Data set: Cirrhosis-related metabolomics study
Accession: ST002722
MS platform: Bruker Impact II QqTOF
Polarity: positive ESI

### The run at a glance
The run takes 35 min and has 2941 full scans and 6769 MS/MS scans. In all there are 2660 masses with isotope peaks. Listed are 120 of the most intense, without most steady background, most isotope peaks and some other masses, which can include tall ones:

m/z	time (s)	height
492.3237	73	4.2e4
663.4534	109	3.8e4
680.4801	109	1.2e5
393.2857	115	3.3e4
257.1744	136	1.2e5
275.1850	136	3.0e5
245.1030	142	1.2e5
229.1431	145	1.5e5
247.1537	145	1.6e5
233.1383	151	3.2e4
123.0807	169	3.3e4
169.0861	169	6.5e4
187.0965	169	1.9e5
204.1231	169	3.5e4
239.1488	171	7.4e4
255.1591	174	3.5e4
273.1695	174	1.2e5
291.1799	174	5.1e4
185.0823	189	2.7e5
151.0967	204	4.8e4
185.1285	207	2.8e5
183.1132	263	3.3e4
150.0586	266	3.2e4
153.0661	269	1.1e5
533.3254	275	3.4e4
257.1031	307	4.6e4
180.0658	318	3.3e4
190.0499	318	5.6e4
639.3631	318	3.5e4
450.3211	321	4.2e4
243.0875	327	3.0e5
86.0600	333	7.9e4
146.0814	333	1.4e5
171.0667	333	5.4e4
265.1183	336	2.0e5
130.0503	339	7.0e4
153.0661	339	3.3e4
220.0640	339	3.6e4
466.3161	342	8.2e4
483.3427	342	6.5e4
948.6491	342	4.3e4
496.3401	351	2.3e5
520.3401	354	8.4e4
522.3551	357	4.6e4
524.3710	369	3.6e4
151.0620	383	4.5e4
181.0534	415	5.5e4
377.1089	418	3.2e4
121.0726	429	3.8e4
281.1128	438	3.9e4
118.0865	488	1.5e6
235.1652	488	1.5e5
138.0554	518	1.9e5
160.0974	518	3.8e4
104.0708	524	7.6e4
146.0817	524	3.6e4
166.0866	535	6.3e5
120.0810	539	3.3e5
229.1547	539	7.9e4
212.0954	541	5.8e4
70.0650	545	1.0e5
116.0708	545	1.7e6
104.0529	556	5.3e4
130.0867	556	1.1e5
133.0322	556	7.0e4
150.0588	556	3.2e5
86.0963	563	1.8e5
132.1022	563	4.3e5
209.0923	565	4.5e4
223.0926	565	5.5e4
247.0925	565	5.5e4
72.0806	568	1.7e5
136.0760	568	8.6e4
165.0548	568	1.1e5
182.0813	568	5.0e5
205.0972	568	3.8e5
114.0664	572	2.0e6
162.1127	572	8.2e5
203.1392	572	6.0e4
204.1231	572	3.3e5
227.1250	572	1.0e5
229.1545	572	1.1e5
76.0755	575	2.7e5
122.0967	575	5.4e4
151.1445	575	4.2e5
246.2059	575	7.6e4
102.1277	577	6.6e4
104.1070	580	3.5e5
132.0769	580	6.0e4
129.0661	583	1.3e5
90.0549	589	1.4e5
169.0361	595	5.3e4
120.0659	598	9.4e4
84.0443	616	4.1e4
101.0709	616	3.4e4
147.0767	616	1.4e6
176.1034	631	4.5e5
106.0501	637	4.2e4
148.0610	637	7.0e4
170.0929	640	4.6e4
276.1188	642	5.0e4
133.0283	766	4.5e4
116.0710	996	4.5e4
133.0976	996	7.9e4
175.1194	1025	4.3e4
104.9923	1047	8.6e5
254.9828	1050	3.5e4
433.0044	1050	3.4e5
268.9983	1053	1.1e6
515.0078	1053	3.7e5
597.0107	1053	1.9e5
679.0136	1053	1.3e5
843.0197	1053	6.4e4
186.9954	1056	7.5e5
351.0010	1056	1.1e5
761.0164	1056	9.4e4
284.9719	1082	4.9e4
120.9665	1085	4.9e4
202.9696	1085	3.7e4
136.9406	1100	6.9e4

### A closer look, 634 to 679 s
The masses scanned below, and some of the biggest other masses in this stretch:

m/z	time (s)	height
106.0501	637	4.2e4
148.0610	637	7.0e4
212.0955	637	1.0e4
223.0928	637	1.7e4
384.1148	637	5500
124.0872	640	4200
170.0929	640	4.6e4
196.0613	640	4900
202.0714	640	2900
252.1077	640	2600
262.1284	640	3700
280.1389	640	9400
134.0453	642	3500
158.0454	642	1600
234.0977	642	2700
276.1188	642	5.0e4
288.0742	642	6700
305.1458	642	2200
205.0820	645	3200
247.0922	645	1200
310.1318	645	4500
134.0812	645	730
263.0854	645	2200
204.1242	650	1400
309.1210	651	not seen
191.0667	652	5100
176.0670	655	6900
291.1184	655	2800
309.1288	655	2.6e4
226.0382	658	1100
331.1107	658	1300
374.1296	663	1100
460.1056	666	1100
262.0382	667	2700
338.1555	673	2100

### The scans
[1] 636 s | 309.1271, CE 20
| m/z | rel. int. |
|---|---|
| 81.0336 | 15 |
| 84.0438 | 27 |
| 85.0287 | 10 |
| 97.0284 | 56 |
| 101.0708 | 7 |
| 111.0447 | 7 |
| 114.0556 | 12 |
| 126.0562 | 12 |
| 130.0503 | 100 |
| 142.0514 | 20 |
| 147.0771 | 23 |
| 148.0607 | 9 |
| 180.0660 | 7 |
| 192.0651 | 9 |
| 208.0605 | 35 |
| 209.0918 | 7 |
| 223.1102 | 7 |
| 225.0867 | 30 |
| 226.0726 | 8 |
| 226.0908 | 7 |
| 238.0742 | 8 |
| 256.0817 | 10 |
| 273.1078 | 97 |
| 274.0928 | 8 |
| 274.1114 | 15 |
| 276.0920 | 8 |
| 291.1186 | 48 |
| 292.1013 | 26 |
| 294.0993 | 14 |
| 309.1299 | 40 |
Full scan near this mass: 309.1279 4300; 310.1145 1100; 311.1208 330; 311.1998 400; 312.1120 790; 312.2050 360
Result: Likely formula C11H20N2O8 ([M+H]+, ion C11H21N2O8+).
Ranked candidates for C11H20N2O8 [M+H]+: NC(=O)CCC(NCC(=O)C(O)C(O)C(O)CO)C(=O)O (0.45); NC(=O)CCC(NC(C=O)C(O)C(O)C(O)CO)C(=O)O (in silico) (0.03); not listed (0.52)
Fragment ions: m/z 81.0336 C5H5O+; m/z 84.0438 C4H6NO+; m/z 85.0287 C4H5O2+; m/z 97.0284 C5H5O2+; m/z 101.0708 C4H9N2O+; m/z 111.0447 C6H7O2+; m/z 114.0556 C5H8NO2+; m/z 126.0562 C6H8NO2+; m/z 130.0503 C5H8NO3+; m/z 142.0514 C6H8NO3+; m/z 147.0771 C5H11N2O3+; m/z 148.0607 C5H10NO4+; m/z 180.0660 C9H10NO3+; m/z 192.0651 C10H10NO3+; m/z 208.0605 C10H10NO4+; m/z 209.0918 C10H13N2O3+; m/z 225.0867 C10H13N2O4+; m/z 226.0726 C10H12NO5+; m/z 238.0742 C11H12NO5+; m/z 256.0817 C11H14NO6+ (2 H2O + NH3 lost); m/z 273.1078 C11H17N2O6+ (2 H2O lost); m/z 274.0928 C11H16NO7+ (H2O + NH3 lost); m/z 291.1186 C11H19N2O7+ (H2O lost); m/z 292.1013 C11H18NO8+ (NH3 lost); m/z 309.1299 precursor

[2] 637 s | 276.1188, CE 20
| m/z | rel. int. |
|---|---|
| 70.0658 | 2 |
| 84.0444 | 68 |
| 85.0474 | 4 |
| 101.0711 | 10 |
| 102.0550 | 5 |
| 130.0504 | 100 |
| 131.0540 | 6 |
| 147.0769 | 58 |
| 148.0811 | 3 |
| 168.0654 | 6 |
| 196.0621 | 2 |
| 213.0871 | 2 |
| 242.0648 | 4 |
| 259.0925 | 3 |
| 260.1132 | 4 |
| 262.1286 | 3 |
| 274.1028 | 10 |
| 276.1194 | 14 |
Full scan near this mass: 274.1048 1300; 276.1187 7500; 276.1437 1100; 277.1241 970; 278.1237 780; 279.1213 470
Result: The ion is C10H18N3O6+.
Fragment ions: m/z 84.0444 C4H6NO+; m/z 101.0711 C4H9N2O+; m/z 102.0550 C4H8NO2+; m/z 130.0504 C5H8NO3+; m/z 147.0769 C5H11N2O3+; m/z 168.0654 C8H10NO3+; m/z 276.1194 precursor

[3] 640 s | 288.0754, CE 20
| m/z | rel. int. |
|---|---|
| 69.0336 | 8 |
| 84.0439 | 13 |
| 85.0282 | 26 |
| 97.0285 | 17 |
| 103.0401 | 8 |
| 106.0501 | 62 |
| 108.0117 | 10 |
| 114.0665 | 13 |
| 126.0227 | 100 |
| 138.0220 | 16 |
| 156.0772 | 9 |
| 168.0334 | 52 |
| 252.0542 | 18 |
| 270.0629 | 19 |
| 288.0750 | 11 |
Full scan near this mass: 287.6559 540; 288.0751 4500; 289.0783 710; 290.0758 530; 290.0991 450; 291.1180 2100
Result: Mass differences fit H2O to 270.0629, 2 H2O to 252.0542, C6H10O5 to 126.0227, C6H12O6 to 108.0117. Ranked ion formulas (unconfirmed): C8H20NO6P2+, score 0.52; C8H18NO8S+, score 0.42. Top candidate: [M+H]+ of C8H19NO6P2. If C8H20NO6P2+: fragments: 270.0629 C8H18NO5P2+, 252.0542 C8H16NO4P2+, 156.0772 C4H15NO3P+, 106.0501 C3H8NO3+, 103.0401 C4H7O3+, 97.0285 C5H5O2+, 85.0282 C4H5O2+, 84.0439 C4H6NO+, 69.0336 C4H5O+. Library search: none.

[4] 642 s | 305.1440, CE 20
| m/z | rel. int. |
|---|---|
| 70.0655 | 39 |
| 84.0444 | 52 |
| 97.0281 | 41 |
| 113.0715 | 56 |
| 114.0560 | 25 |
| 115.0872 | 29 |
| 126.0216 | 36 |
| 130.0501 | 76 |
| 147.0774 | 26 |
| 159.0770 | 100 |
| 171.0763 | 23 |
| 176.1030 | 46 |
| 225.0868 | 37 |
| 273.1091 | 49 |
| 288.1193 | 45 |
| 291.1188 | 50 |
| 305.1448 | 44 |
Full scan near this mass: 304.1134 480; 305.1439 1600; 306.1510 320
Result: Likely formula C11H20N4O6 ([M+H]+, ion C11H21N4O6+). Likely class: Carboxylic acids and derivatives.
Ranked candidates for C11H20N4O6 [M+H]+: gamma-glutamylcitrulline, NC(=O)NCCCC(NC(=O)CCC(N)C(=O)O)C(=O)O (0.44); NC(=O)CCC(NC(CCCNC(N)=O)C(=O)O)C(=O)O (in silico) (0.04); not listed (0.52)
Fragment ions: m/z 70.0655 C4H8N+; m/z 84.0444 C4H6NO+; m/z 97.0281 C5H5O2+; m/z 113.0715 C5H9N2O+; m/z 114.0560 C5H8NO2+; m/z 115.0872 C5H11N2O+; m/z 130.0501 C5H8NO3+; m/z 147.0774 C5H11N2O3+; m/z 159.0770 C6H11N2O3+; m/z 171.0763 C7H11N2O3+; m/z 176.1030 C6H14N3O3+; m/z 225.0868 C10H13N2O4+; m/z 288.1193 C11H18N3O6+ (NH3 lost); m/z 305.1448 precursor

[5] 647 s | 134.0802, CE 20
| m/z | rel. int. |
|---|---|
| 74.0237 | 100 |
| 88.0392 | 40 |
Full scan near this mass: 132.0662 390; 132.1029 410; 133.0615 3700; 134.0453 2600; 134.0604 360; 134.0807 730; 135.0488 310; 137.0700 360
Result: Likely formula C5H11NO3 ([M+H]+, ion C5H12NO3+). The spectrum may be mixed.
Fragment ions: m/z 74.0237 C2H4NO2+ (C3H8O lost); m/z 88.0392 C3H6NO2+ (C2H6O lost)

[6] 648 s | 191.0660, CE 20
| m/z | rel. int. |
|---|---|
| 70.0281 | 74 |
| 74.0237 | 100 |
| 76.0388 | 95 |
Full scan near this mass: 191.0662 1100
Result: Tentatively H-ASP(GLY-OH)-OH, NC(CC(=O)NCC(=O)O)C(=O)O (C6H10N2O5, [M+H]+). Likely class: Carboxylic acids and derivatives.
Ranked candidates for C6H10N2O5 [M+H]+: H-ASP(GLY-OH)-OH, NC(CC(=O)NCC(=O)O)C(=O)O (0.57); NC(CC(=O)O)C(=O)NCC(=O)O (0.08); not listed (0.35)
Fragment ions: m/z 70.0281 C3H4NO+; m/z 74.0237 C2H4NO2+; m/z 76.0388 C2H6NO2+

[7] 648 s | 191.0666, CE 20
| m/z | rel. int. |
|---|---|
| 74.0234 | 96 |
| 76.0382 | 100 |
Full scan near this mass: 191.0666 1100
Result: Tentatively H-ASP(GLY-OH)-OH, NC(CC(=O)NCC(=O)O)C(=O)O (C6H10N2O5, [M+H]+). Likely class: Carboxylic acids and derivatives. This scan alone may not settle the call.
Ranked candidates for C6H10N2O5 [M+H]+: H-ASP(GLY-OH)-OH, NC(CC(=O)NCC(=O)O)C(=O)O (0.52); NC(CC(=O)O)C(=O)NCC(=O)O (0.07); not listed (0.41)
Fragment ions: m/z 74.0234 C2H4NO2+; m/z 76.0382 C2H6NO2+

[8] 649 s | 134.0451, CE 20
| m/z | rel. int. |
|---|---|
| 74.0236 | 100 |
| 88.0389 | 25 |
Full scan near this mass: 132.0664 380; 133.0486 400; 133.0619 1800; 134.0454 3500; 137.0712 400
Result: [M+H]+ of C4H7NO4: Aspartic acid, NC(CC(=O)O)C(=O)O. Likely class: Carboxylic acids and derivatives.
Ranked candidates for C4H7NO4 [M+H]+: Aspartic acid, NC(CC(=O)O)C(=O)O (0.97); not listed (0.03)
Fragment ions: m/z 74.0236 C2H4NO2+ (C2H4O2 lost); m/z 88.0389 C3H6NO2+ (CH2O2 lost)

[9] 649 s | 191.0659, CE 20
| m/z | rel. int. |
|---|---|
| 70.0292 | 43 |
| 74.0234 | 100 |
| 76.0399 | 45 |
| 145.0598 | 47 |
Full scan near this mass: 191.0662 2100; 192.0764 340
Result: Tentatively H-ASP(GLY-OH)-OH, NC(CC(=O)NCC(=O)O)C(=O)O (C6H10N2O5, [M+H]+). Likely class: Carboxylic acids and derivatives.
Ranked candidates for C6H10N2O5 [M+H]+: H-ASP(GLY-OH)-OH, NC(CC(=O)NCC(=O)O)C(=O)O (0.58); NC(CC(=O)O)C(=O)NCC(=O)O (0.08); not listed (0.34)
Fragment ions: m/z 70.0292 C3H4NO+; m/z 74.0234 C2H4NO2+; m/z 76.0399 C2H6NO2+; m/z 145.0598 C5H9N2O3+ (CH2O2 lost)

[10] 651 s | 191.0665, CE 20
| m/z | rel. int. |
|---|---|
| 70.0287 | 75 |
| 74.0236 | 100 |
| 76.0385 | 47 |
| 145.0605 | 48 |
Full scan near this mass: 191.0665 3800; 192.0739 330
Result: Tentatively H-ASP(GLY-OH)-OH, NC(CC(=O)NCC(=O)O)C(=O)O (C6H10N2O5, [M+H]+). Likely class: Carboxylic acids and derivatives.
Ranked candidates for C6H10N2O5 [M+H]+: H-ASP(GLY-OH)-OH, NC(CC(=O)NCC(=O)O)C(=O)O (0.58); NC(CC(=O)O)C(=O)NCC(=O)O (0.08); not listed (0.34)
Fragment ions: m/z 70.0287 C3H4NO+; m/z 74.0236 C2H4NO2+; m/z 76.0385 C2H6NO2+; m/z 145.0605 C5H9N2O3+ (CH2O2 lost)

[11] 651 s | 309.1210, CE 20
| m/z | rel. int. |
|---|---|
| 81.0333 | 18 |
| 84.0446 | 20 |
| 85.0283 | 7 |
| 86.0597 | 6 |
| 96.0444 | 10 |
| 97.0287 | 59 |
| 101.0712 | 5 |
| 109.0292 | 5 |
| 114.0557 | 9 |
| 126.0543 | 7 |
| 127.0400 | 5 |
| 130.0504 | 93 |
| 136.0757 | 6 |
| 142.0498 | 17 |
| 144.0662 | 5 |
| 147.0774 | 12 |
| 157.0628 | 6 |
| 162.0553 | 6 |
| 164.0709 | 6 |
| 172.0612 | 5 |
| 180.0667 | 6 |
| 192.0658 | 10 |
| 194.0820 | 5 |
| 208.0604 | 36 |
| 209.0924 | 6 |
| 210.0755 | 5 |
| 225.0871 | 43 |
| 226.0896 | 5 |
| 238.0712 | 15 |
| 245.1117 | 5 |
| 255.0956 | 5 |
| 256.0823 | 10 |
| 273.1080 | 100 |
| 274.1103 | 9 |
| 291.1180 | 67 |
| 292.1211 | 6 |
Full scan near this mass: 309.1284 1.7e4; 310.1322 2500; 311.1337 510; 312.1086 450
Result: By mass alone: 114.0557 C5H8NO2+, 101.0712 C4H9N2O+, 86.0597 C4H8NO+. No confident formula. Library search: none.

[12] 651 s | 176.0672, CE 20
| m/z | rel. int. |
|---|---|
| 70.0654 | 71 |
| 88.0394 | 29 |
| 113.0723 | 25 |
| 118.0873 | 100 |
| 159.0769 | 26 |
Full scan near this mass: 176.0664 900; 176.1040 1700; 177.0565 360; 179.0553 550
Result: By mass alone: 113.0723 C5H9N2O+, 88.0394 C3H6NO2+, 70.0654 C4H8N+. Possible markers: 70.0654 (proline immonium). No confident formula. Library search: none. The spectrum may be mixed.

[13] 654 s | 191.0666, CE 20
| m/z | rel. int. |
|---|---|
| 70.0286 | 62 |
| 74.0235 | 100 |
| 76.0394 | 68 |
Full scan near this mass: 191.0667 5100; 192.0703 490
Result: Tentatively H-ASP(GLY-OH)-OH, NC(CC(=O)NCC(=O)O)C(=O)O (C6H10N2O5, [M+H]+). Likely class: Carboxylic acids and derivatives.
Ranked candidates for C6H10N2O5 [M+H]+: H-ASP(GLY-OH)-OH, NC(CC(=O)NCC(=O)O)C(=O)O (0.57); NC(CC(=O)O)C(=O)NCC(=O)O (0.08); not listed (0.35)
Fragment ions: m/z 70.0286 C3H4NO+; m/z 74.0235 C2H4NO2+; m/z 76.0394 C2H6NO2+

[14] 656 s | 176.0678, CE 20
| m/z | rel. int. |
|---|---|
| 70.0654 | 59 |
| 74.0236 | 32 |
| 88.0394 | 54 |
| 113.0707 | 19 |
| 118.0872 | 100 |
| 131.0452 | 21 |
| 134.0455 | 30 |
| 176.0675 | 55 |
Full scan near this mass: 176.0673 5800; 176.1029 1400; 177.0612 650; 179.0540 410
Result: Mass differences fit CH3NO to 131.0452. By mass alone: 88.0394 C3H6NO2+, 74.0236 C2H4NO2+, 70.0654 C4H8N+. Possible markers: 70.0654 (proline immonium). No confident formula. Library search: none.

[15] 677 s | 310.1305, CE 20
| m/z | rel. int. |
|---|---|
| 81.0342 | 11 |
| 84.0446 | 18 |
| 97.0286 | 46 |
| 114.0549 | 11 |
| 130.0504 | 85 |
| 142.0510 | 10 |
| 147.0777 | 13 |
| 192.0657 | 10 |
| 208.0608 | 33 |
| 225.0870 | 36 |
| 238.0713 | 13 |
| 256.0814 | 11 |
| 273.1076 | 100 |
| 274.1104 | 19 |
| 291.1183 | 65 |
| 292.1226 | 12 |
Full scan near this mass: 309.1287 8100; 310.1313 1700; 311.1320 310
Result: Best ion formula, uncertain: C11H21N2O8+. What was isolated is the M+1 isotope of that ion.

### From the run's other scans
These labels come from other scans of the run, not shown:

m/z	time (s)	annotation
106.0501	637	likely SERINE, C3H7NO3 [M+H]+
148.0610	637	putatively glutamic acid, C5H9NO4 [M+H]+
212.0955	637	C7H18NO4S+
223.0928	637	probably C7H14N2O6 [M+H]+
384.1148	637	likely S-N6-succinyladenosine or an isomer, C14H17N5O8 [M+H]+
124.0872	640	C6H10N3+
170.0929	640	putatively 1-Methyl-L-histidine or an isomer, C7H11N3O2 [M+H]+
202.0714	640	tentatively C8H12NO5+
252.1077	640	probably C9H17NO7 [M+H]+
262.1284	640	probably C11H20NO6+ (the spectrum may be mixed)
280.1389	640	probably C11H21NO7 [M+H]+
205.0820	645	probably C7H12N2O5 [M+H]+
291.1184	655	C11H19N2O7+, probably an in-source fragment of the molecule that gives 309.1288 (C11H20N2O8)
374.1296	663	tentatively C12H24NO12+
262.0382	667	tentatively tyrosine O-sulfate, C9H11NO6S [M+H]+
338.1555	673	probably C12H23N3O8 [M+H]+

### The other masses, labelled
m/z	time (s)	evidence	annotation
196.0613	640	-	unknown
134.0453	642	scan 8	Aspartic acid, C4H7NO4 [M+H]+
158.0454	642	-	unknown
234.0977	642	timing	probably [M+H-H2O]+ of the molecule that gives 252.1077 (C9H17NO7)
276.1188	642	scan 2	C10H18N3O6+
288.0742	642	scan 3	unknown
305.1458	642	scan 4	probably C11H20N4O6 [M+H]+
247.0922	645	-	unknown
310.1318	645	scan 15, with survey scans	probably an isotope peak of 309.1288
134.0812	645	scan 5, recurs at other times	probably C5H11NO3 [M+H]+ (the spectrum may be mixed) (perhaps background, or a peak's tail)
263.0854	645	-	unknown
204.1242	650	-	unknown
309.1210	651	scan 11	unknown
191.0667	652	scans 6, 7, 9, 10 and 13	tentatively H-ASP(GLY-OH)-OH, C6H10N2O5 [M+H]+
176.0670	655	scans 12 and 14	unknown
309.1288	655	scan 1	probably C11H20N2O8 [M+H]+
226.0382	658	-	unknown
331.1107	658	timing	probably [M+Na]+ of the molecule that gives 309.1288 (C11H20N2O8)
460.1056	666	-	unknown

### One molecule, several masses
- At 640 s, 2 masses probably come from one molecule, C9H17NO7: 252.1077 [M+H]+ and 234.0977 [M+H-H2O]+.
- At 655 s, 3 masses probably come from one molecule, C11H20N2O8: 309.1288 [M+H]+, 331.1107 [M+Na]+ and 291.1184 fragment.